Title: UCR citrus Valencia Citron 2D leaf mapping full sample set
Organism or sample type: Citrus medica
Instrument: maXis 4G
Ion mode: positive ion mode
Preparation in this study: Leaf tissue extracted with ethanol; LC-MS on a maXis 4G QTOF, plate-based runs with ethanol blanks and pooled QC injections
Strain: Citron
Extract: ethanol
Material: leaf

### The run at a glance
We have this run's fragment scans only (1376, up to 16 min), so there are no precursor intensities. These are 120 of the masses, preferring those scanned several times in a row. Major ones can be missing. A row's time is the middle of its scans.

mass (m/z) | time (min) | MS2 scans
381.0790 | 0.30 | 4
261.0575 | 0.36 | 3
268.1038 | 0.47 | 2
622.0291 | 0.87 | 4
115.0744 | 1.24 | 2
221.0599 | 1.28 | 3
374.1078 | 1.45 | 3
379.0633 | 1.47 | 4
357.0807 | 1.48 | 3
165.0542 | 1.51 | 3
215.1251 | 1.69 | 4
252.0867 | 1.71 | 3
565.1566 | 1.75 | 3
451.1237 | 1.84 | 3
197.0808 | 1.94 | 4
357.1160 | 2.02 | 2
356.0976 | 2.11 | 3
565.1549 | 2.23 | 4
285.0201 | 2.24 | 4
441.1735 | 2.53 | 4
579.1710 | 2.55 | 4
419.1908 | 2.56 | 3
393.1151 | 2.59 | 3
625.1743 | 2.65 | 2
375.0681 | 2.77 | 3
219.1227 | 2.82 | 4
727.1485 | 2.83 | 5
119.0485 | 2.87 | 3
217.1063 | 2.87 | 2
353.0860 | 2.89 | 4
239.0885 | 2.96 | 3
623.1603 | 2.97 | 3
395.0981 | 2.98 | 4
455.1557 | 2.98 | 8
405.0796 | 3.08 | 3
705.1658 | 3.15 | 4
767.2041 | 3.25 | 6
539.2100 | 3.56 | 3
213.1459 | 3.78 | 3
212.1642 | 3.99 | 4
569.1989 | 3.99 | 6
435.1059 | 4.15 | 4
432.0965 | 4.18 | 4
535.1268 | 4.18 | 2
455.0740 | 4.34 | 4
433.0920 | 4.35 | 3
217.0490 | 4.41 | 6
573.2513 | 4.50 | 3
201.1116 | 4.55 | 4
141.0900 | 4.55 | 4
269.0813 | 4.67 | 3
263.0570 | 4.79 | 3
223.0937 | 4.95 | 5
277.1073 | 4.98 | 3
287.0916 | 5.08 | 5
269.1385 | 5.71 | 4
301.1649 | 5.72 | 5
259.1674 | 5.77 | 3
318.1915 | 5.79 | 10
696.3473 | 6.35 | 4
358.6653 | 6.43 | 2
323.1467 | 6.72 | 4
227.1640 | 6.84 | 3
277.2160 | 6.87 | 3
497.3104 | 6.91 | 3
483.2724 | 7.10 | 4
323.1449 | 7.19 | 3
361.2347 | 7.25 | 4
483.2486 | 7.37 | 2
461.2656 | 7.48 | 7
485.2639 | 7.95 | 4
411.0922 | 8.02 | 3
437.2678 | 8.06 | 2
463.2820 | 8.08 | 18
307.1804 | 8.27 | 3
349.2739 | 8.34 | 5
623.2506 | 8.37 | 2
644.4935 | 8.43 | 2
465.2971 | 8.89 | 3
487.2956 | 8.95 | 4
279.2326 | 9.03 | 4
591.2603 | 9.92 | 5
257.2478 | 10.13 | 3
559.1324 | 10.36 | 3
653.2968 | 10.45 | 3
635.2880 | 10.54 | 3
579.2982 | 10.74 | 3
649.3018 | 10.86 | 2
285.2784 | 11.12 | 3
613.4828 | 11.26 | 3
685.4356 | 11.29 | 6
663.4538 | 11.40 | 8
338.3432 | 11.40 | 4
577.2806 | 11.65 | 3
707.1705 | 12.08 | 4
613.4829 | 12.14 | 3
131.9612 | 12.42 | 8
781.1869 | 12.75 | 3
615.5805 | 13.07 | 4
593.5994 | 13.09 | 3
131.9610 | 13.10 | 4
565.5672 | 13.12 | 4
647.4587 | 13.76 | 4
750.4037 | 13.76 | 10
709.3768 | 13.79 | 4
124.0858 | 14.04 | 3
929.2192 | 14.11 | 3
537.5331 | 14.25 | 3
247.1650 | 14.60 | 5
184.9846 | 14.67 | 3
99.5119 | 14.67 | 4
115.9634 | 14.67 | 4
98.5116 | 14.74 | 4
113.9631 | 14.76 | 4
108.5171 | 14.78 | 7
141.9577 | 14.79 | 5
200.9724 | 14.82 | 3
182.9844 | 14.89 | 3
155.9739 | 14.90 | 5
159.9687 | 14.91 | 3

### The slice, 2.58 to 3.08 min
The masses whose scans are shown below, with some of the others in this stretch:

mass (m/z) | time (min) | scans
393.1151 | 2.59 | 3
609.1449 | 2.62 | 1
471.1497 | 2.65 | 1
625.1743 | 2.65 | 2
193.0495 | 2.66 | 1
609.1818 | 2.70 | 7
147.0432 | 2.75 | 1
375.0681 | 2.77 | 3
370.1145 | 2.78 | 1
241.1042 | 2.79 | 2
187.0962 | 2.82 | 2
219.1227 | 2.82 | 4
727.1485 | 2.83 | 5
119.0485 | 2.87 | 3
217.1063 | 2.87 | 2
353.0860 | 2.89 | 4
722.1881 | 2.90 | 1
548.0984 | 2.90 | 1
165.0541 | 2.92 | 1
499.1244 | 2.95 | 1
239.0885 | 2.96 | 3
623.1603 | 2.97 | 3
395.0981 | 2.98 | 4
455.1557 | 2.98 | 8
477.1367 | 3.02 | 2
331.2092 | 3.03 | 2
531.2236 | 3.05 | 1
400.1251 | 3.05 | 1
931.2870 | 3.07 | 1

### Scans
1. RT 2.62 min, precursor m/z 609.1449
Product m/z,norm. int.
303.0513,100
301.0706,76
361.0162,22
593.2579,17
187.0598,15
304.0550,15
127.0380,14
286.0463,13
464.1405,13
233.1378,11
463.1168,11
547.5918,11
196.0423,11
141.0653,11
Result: Tentative composition C27H29O16+. (p = 0.83).
Annotated peaks: 127.0380 = C6H7O3+; 187.0598 = C8H11O5+; 233.1378 = C11H21O5+; 301.0706 = C16H13O6+; 303.0513 = C15H11O7+; 361.0162 = C16H9O10+

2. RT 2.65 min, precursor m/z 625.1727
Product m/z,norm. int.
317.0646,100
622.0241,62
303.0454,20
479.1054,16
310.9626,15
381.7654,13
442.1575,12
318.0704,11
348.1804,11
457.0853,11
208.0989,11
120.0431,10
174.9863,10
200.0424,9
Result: The ion is C28H33O16+. This scan alone may not settle the call. (p = 0.98).
Annotated peaks: 174.9863 = C5H3O7+; 317.0646 = C16H13O7+; 479.1054 = C18H23O15+

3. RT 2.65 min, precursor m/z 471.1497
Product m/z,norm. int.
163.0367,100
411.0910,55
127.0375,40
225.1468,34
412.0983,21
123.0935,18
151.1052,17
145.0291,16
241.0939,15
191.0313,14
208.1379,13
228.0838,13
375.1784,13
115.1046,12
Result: Tentative composition C21H27O12+. This scan alone may not settle the call. Much of the strong signal is not assigned to this ion.

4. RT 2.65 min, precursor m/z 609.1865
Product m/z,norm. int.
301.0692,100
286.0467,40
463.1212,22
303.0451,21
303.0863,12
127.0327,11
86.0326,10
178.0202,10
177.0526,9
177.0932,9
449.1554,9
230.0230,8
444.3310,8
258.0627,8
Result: [M+H]+ of C28H32O15; probably Diosmin, COc1ccc(-c2cc(=O)c3c(O)cc(OC4OC(COC5OC(C)C(O)C(O)C5O)C(O)C(O)C4O)cc3o2)cc1O or a near isomer. This scan alone may not settle the call. (p = 0.82).
Annotated peaks: 177.0526 = C10H9O3+; 301.0692 = C16H13O6+; 303.0863 = C16H15O6+; 449.1554 = C26H25O7+; 463.1212 = C22H23O11+
Ranked candidates: Diosmin, COc1ccc(-c2cc(=O)c3c(O)cc(OC4OC(COC5OC(C)C(O)C(O)C5O)C(O)C(O)C4O)cc3o2)cc1O as [M+H]+ (0.41); Diosmetin-7-O-neohesperidoside, COc1ccc(-c2cc(=O)c3c(O)cc(OC4OC(CO)C(O)C(O)C4OC4OC(C)C(O)C(O)C4O)cc3o2)cc1O as [M+H]+ (0.10); 7-O-[alpha-rhamnosyl-(1->2)-glucosyl]chrysoeriol, COc1cc(-c2cc(=O)c3c(O)cc(OC4OC(CO)C(O)C(O)C4OC4OC(C)C(O)C(O)C4O)cc3o2)ccc1O as [M+H]+ (0.07); COc1cc(-c2[o+]c3cc(O)cc(O)c3cc2OC2OC(COC3OC(C)C(O)C(O)C3O)C(O)C(O)C2O)ccc1O as [M]+ (0.04); none of these (0.38)

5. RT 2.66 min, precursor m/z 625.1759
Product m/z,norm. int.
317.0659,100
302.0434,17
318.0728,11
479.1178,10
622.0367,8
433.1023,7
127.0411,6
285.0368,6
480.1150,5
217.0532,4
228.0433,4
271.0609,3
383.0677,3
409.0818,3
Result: The ion is C28H33O16+. (p = 0.99).
Annotated peaks: 285.0368 = C15H9O6+; 317.0659 = C16H13O7+; 479.1178 = C22H23O12+

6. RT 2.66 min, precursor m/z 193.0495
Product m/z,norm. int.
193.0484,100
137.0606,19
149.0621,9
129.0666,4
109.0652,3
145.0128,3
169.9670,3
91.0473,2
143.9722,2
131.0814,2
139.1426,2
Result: Likely formula C10H8O4 ([M+H]+, ion C10H9O4+). (p = 0.89).
Annotated peaks: 109.0652 = C7H9O+ loss of C3O3; 137.0606 = C8H9O2+ loss of C2O2; 193.0484 = precursor
Ranked candidates for C10H8O4 [M+H]+: 5,7-dihydroxy-4-methylcoumarin, Cc1cc(=O)oc2cc(O)cc(O)c12 (0.33); 2-hydroxy-2-methoxyindene-1,3-dione, COC1(O)C(=O)c2ccccc2C1=O (0.05); none of these (0.62)

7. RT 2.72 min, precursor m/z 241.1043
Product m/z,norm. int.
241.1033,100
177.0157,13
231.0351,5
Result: Tentative composition C10H18NaO5+. This ion alone may not settle the call.

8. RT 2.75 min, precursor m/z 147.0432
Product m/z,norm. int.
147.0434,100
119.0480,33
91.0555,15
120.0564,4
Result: The ion is C9H7O2+. This scan alone may not settle the call. (p = 0.95).
Annotated peaks: 119.0480 = C8H7O+ loss of CO; 147.0434 = precursor

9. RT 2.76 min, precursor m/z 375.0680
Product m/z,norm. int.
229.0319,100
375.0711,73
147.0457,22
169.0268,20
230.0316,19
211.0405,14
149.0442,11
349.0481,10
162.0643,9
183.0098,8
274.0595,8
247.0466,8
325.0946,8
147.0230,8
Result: Tentative composition C16H16NaO9+. This scan alone may not settle the call. (p = 0.68).
Annotated peaks: 149.0442 = C5H9O5+; 375.0711 = precursor
Ranked candidates for C16H16O9 [M+Na]+: COC(=O)CC(C(=O)O)C(OC(=O)C=Cc1ccc(O)cc1)C(=O)O (0.21); none of these (0.79)

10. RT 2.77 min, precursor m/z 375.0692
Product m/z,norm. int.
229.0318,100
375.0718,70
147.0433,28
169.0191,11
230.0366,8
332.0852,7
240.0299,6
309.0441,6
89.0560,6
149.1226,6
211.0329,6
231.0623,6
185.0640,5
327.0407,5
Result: Tentative formulas, best first: C16H15ClF3N2O3+ 0.12.

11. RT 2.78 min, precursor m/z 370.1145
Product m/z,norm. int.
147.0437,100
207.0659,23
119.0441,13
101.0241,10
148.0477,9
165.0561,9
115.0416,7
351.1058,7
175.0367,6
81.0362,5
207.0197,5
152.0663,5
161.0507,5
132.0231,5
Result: Likely formula C16H16O9 ([M+NH4]+, ion C16H20NO9+). This scan alone may not settle the call. (p = 0.73).
Annotated peaks: 101.0241 = C4H5O3+; 147.0437 = C9H7O2+; 207.0659 = C11H11O4+
Ranked candidates for C16H16O9 [M+NH4]+: COC(=O)CC(C(=O)O)C(OC(=O)C=Cc1ccc(O)cc1)C(=O)O (0.10); COC(=O)C(CC(=O)O)C(OC(=O)C=Cc1ccc(O)cc1)C(=O)O (in silico) (0.03); none of these (0.87)

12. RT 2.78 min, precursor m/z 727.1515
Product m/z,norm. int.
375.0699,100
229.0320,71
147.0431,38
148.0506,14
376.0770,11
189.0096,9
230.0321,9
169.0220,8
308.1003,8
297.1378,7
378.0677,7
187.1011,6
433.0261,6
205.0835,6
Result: Elutes with scan 11, and together they fit one molecule, C16H16O9, as [M+NH4]+ there and [2M+Na]+ here. That would make the ion C32H32NaO18+.
Annotated peaks: 147.0431 = C9H7O2+; 205.0835 = C10H14NaO3+; 433.0261 = C15H13O15+

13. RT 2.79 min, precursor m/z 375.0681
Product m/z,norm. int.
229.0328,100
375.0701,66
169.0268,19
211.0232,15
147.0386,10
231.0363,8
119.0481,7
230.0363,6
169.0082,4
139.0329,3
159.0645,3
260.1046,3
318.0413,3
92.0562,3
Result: Comes out with scan 11, and together they fit one molecule, C16H16O9, as [M+NH4]+ there and [M+Na]+ here. That would make the ion C16H16NaO9+.
Annotated peaks: 119.0481 = C8H7O+; 211.0232 = C9H7O6+; 375.0701 = precursor
Ranked candidates for C16H16O9 [M+Na]+: COC(=O)CC(C(=O)O)C(OC(=O)C=Cc1ccc(O)cc1)C(=O)O (0.14); COC(=O)C(CC(=O)O)C(OC(=O)C=Cc1ccc(O)cc1)C(=O)O (in silico) (0.06); none of these (0.80)

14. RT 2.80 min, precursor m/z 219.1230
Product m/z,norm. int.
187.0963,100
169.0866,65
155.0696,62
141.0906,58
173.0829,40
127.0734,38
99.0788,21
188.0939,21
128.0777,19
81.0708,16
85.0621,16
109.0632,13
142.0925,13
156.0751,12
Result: Likely formula C10H18O5 ([M+H]+, ion C10H19O5+). (p = 0.97).
Annotated peaks: 81.0708 = C6H9+; 99.0788 = C6H11O+; 109.0632 = C7H9O+; 141.0906 = C8H13O2+ loss of C2H6O3; 155.0696 = C8H11O3+; 169.0866 = C9H13O3+; 187.0963 = C9H15O4+ loss of CH4O

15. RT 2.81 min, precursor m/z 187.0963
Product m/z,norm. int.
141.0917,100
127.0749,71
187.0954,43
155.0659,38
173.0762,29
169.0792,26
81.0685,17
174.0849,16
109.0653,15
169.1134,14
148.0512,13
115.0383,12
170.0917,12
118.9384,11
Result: Tentative composition C9H15O4+. (p = 0.83).
Annotated peaks: 81.0685 = C6H9+; 109.0653 = C7H9O+ loss of C2H6O3; 115.0383 = C5H7O3+ loss of C4H8O; 127.0749 = C7H11O2+ loss of C2H4O2; 141.0917 = C8H13O2+ loss of CH2O2; 187.0954 = precursor
Ranked candidates for C9H14O4 [M+H]+: 4-methoxycarbonylcyclohexane-1-carboxylic acid, COC(=O)C1CCC(C(=O)O)CC1 (0.11); pentanedioic acid 2-(1-methylethenyl)-5-methyl ester, C=C(C)C(CCC(=O)OC)C(=O)O (0.08); pentanedioic acid 2-(1-methylethylidene)-1-methyl ester, COC(=O)C(CCC(=O)O)=C(C)C (0.07); none of these (0.74)

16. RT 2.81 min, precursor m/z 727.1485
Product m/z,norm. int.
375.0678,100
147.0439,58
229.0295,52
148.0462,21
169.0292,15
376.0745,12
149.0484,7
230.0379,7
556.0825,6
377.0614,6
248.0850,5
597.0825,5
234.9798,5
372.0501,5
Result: Elutes with scan 11, and the two masses fit one molecule, C16H16O9, as [M+NH4]+ there and [2M+Na]+ here. So this ion is probably C32H32NaO18+.
Annotated peaks: 147.0439 = C9H7O2+

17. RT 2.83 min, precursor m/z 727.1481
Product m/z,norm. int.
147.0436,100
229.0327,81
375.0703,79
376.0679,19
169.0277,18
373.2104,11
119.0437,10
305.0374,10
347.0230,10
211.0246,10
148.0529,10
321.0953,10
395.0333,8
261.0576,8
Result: Comes out with scan 11, and the two masses fit one molecule, C16H16O9, as [M+NH4]+ there and [2M+Na]+ here. So this ion is probably C32H32NaO18+.
Annotated peaks: 147.0436 = C9H7O2+; 211.0246 = C9H7O6+

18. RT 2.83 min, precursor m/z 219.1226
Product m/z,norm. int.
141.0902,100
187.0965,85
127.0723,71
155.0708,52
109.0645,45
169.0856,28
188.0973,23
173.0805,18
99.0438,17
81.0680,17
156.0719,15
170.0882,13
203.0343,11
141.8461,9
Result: Likely formula C10H18O5 ([M+H]+, ion C10H19O5+). (p = 0.96).
Annotated peaks: 99.0438 = C5H7O2+; 109.0645 = C7H9O+; 141.0902 = C8H13O2+ loss of C2H6O3; 155.0708 = C8H11O3+; 169.0856 = C9H13O3+; 173.0805 = C8H13O4+ loss of C2H6O; 187.0965 = C9H15O4+ loss of CH4O

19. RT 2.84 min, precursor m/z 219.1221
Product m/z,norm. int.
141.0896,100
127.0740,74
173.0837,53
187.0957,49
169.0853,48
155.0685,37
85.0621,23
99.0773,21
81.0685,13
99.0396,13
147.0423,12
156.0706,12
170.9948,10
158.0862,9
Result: Likely formula C10H18O5 ([M+H]+, ion C10H19O5+). This scan alone may not settle the call. (p = 0.87).
Annotated peaks: 81.0685 = C6H9+; 127.0740 = C7H11O2+ loss of C3H8O3; 141.0896 = C8H13O2+ loss of C2H6O3; 155.0685 = C8H11O3+; 169.0853 = C9H13O3+; 187.0957 = C9H15O4+ loss of CH4O

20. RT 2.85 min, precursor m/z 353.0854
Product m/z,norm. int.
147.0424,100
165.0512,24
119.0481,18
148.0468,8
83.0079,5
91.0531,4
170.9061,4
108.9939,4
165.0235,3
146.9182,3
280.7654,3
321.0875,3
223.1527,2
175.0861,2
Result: Likely formula C16H16O9 ([M+H]+, ion C16H17O9+). This ion alone may not settle the call. (p = 0.85).
Annotated peaks: 119.0481 = C8H7O+; 147.0424 = C9H7O2+

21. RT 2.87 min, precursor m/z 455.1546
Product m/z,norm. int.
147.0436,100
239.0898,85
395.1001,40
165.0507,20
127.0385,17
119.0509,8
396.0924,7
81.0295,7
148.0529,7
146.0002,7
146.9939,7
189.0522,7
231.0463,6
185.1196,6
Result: Likely formula C21H26O11 ([M+H]+, ion C21H27O11+). (p = 0.91). Class: Cinnamic acids and derivatives. This scan alone may not settle the call.
Annotated peaks: 127.0385 = C6H7O3+; 147.0436 = C9H7O2+; 239.0898 = C12H15O5+

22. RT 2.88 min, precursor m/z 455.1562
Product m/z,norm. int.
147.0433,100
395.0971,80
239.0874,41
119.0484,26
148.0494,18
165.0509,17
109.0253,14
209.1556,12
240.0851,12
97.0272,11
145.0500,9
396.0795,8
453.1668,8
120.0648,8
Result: Tentative composition C21H27O11+. (p = 0.83).
Annotated peaks: 97.0272 = C5H5O2+; 119.0484 = C8H7O+; 145.0500 = C6H9O4+; 147.0433 = C9H7O2+; 395.0971 = C18H19O10+ loss of C3H8O

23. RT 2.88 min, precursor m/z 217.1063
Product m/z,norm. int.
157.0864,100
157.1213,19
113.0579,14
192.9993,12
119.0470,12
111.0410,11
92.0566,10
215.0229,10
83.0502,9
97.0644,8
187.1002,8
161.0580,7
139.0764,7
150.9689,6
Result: The ion is C10H17O5+. This ion alone may not settle the call. (p = 0.95).
Annotated peaks: 83.0502 = C5H7O+; 97.0644 = C6H9O+; 157.0864 = C8H13O3+ loss of C2H4O2

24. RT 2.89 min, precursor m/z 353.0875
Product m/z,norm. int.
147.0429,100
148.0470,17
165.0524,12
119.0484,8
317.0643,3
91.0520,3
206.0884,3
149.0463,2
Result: Likely formula C16H16O9 ([M+H]+, ion C16H17O9+). This ion alone may not settle the call. (p = 0.91).
Annotated peaks: 119.0484 = C8H7O+; 147.0429 = C9H7O2+

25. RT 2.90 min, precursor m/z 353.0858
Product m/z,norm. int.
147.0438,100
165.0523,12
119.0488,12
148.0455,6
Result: Likely formula C16H16O9 ([M+H]+, ion C16H17O9+). (p = 0.73).
Annotated peaks: 119.0488 = C8H7O+; 147.0438 = C9H7O2+
Ranked candidates for C16H16O9 [M+H]+: COC(=O)CC(C(=O)O)C(OC(=O)C=Cc1ccc(O)cc1)C(=O)O (0.09); COC(=O)C(CC(=O)O)C(OC(=O)C=Cc1ccc(O)cc1)C(=O)O (in silico) (0.03); none of these (0.88)

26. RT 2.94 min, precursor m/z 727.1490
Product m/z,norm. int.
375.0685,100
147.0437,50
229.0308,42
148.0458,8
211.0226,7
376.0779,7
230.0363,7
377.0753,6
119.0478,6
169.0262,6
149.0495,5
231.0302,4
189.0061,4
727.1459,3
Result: Appears at about the same time as scan 11, and together they fit one molecule, C16H16O9, as [M+NH4]+ there and [2M+Na]+ here. The ion is then C32H32NaO18+.
Annotated peaks: 119.0478 = C8H7O+; 147.0437 = C9H7O2+; 169.0262 = C9H6NaO2+; 211.0226 = C9H7O6+; 229.0308 = C7H10NaO7+; 377.0753 = C23H14NaO4+; 727.1459 = precursor

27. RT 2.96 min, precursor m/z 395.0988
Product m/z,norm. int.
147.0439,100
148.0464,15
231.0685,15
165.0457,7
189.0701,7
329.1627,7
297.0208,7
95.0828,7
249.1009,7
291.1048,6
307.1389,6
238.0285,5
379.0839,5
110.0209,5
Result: Likely formula C18H20O11 ([M+H-H2O]+, ion C18H19O10+). This scan alone may not settle the call. (p = 0.77).
Annotated peaks: 147.0439 = C9H7O2+; 189.0701 = C15H9+; 297.0208 = C12H9O9+ loss of C6H10O

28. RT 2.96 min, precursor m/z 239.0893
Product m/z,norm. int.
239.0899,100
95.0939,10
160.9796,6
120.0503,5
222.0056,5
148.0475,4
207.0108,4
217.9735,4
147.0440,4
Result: Tentative composition C12H15O5+. May be an in-source fragment.

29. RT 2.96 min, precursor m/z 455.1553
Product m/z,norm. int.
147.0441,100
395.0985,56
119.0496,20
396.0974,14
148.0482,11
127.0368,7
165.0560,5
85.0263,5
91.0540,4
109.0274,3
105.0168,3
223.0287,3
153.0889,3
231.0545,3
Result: Likely formula C21H26O11 ([M+H]+, ion C21H27O11+). (p = 0.95). Class: Cinnamic acids and derivatives.
Annotated peaks: 91.0540 = C7H7+; 119.0496 = C8H7O+; 147.0441 = C9H7O2+; 395.0985 = C18H19O10+ loss of C3H8O

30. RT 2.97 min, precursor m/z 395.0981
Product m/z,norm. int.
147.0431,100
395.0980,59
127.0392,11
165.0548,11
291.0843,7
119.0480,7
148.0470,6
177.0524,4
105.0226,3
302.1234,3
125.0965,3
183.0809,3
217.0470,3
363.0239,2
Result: Likely formula C18H20O11 ([M+H-H2O]+, ion C18H19O10+). This scan alone may not settle the call. (p = 0.78).
Annotated peaks: 119.0480 = C8H7O+; 127.0392 = C6H7O3+; 147.0431 = C9H7O2+; 165.0548 = C9H9O3+; 291.0843 = C15H15O6+; 395.0980 = precursor

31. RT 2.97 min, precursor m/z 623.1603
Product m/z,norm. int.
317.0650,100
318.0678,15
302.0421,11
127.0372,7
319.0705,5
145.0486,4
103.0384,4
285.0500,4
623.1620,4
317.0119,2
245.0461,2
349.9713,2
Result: [M+H]+ of C28H30O16; a weak lead is COc1cc(-c2oc3cc(O)cc(O)c3c(=O)c2OC2OC(COC(=O)CC(C)(O)CC(=O)O)C(O)C(O)C2O)ccc1O or something close to it. (p = 0.55).
Annotated peaks: 127.0372 = C6H7O3+; 145.0486 = C6H9O4+; 317.0650 = C16H13O7+; 623.1620 = precursor

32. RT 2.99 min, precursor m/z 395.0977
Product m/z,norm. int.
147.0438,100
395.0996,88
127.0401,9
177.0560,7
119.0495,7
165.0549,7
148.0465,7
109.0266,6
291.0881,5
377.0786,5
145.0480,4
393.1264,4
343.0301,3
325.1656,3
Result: Tentative composition C18H19O10+. May be an in-source fragment. (p = 0.87).
Annotated peaks: 119.0495 = C8H7O+; 147.0438 = C9H7O2+; 165.0549 = C9H9O3+; 395.0996 = precursor

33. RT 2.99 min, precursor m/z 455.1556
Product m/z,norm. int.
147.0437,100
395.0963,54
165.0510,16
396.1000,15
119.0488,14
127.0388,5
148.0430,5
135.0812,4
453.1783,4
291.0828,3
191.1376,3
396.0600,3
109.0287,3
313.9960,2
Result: Likely formula C21H26O11 ([M+H]+, ion C21H27O11+). (p = 0.95). Class: Cinnamic acids and derivatives.
Annotated peaks: 119.0488 = C8H7O+; 127.0388 = C6H7O3+; 135.0812 = C9H11O+; 147.0437 = C9H7O2+; 395.0963 = C18H19O10+ loss of C3H8O

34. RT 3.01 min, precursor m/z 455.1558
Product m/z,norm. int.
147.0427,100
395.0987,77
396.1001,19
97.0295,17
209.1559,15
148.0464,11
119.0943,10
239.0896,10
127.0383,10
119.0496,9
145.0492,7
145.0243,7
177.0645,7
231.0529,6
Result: Likely formula C21H26O11 ([M+H]+, ion C21H27O11+). (p = 0.90). Class: Cinnamic acids and derivatives.
Annotated peaks: 97.0295 = C5H5O2+; 119.0496 = C8H7O+; 127.0383 = C6H7O3+; 145.0492 = C6H9O4+; 147.0427 = C9H7O2+; 239.0896 = C12H15O5+; 395.0987 = C18H19O10+ loss of C3H8O

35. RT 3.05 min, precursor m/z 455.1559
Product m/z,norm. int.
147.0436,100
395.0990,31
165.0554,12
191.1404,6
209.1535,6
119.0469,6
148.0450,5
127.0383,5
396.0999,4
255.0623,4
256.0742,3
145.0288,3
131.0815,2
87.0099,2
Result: Likely formula C21H26O11 ([M+H]+, ion C21H27O11+). (p = 0.93). Class: Cinnamic acids and derivatives.
Annotated peaks: 127.0383 = C6H7O3+; 147.0436 = C9H7O2+; 165.0554 = C9H9O3+; 209.1535 = C13H21O2+; 395.0990 = C18H19O10+ loss of C3H8O

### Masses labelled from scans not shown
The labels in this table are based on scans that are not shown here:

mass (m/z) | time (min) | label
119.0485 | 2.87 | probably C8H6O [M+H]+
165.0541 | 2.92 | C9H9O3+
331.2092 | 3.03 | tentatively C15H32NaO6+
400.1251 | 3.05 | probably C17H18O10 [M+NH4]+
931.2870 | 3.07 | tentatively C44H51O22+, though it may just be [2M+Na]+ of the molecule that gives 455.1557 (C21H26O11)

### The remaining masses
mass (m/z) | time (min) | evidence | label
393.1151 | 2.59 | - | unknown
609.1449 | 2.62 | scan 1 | tentatively C27H29O16+
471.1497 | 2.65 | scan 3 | tentatively C21H27O12+ (the spectrum may be mixed)
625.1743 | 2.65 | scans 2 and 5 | probably C28H33O16+
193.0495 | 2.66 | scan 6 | probably C10H8O4 [M+H]+
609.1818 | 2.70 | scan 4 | likely Diosmin or an isomer, C28H32O15 [M+H]+
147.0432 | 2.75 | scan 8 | probably C9H7O2+
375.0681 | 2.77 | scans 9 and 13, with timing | probably [M+Na]+ of the molecule that gives 370.1145 (C16H16O9)
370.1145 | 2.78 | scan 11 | probably C16H16O9 [M+NH4]+
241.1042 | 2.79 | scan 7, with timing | probably [M+Na]+ of the molecule that gives 219.1227 (C10H18O5)
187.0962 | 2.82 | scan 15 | tentatively C9H15O4+
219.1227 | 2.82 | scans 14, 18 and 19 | probably C10H18O5 [M+H]+
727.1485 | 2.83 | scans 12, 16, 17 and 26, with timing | probably [2M+Na]+ of the molecule that gives 353.0860 (C16H16O9)
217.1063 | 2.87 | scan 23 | probably C10H17O5+
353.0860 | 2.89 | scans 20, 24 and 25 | probably C16H16O9 [M+H]+
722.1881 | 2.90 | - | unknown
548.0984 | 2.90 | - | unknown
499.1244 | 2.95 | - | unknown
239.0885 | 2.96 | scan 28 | tentatively C12H15O5+
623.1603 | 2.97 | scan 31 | tentatively COc1cc(-c2oc3cc(O)cc(O)c3c(=O)c2OC2OC(COC(=O)CC(C)(O)CC(=O)O)C(O)C(O)C2O)ccc1O or an isomer, C28H30O16 [M+H]+
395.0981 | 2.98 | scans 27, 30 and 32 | probably C18H20O11 [M+H-H2O]+
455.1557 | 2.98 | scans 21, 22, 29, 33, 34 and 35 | probably C21H26O11 [M+H]+
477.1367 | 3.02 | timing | probably [M+Na]+ of the molecule that gives 455.1557 (C21H26O11)
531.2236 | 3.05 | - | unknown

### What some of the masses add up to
- At 2.78 min, 2 masses probably come from one molecule, C16H16O9: 370.1145 [M+NH4]+ and 375.0681 [M+Na]+.
- At 2.82 min, 2 masses probably come from one molecule, C10H18O5: 219.1227 [M+H]+ and 241.1042 [M+Na]+.
- At 2.89 min, 2 masses probably come from one molecule, C16H16O9: 353.0860 [M+H]+ and 727.1485 [2M+Na]+.
- At 2.98 min, 2 masses probably come from one molecule, C21H26O11: 455.1557 [M+H]+ and 477.1367 [M+Na]+.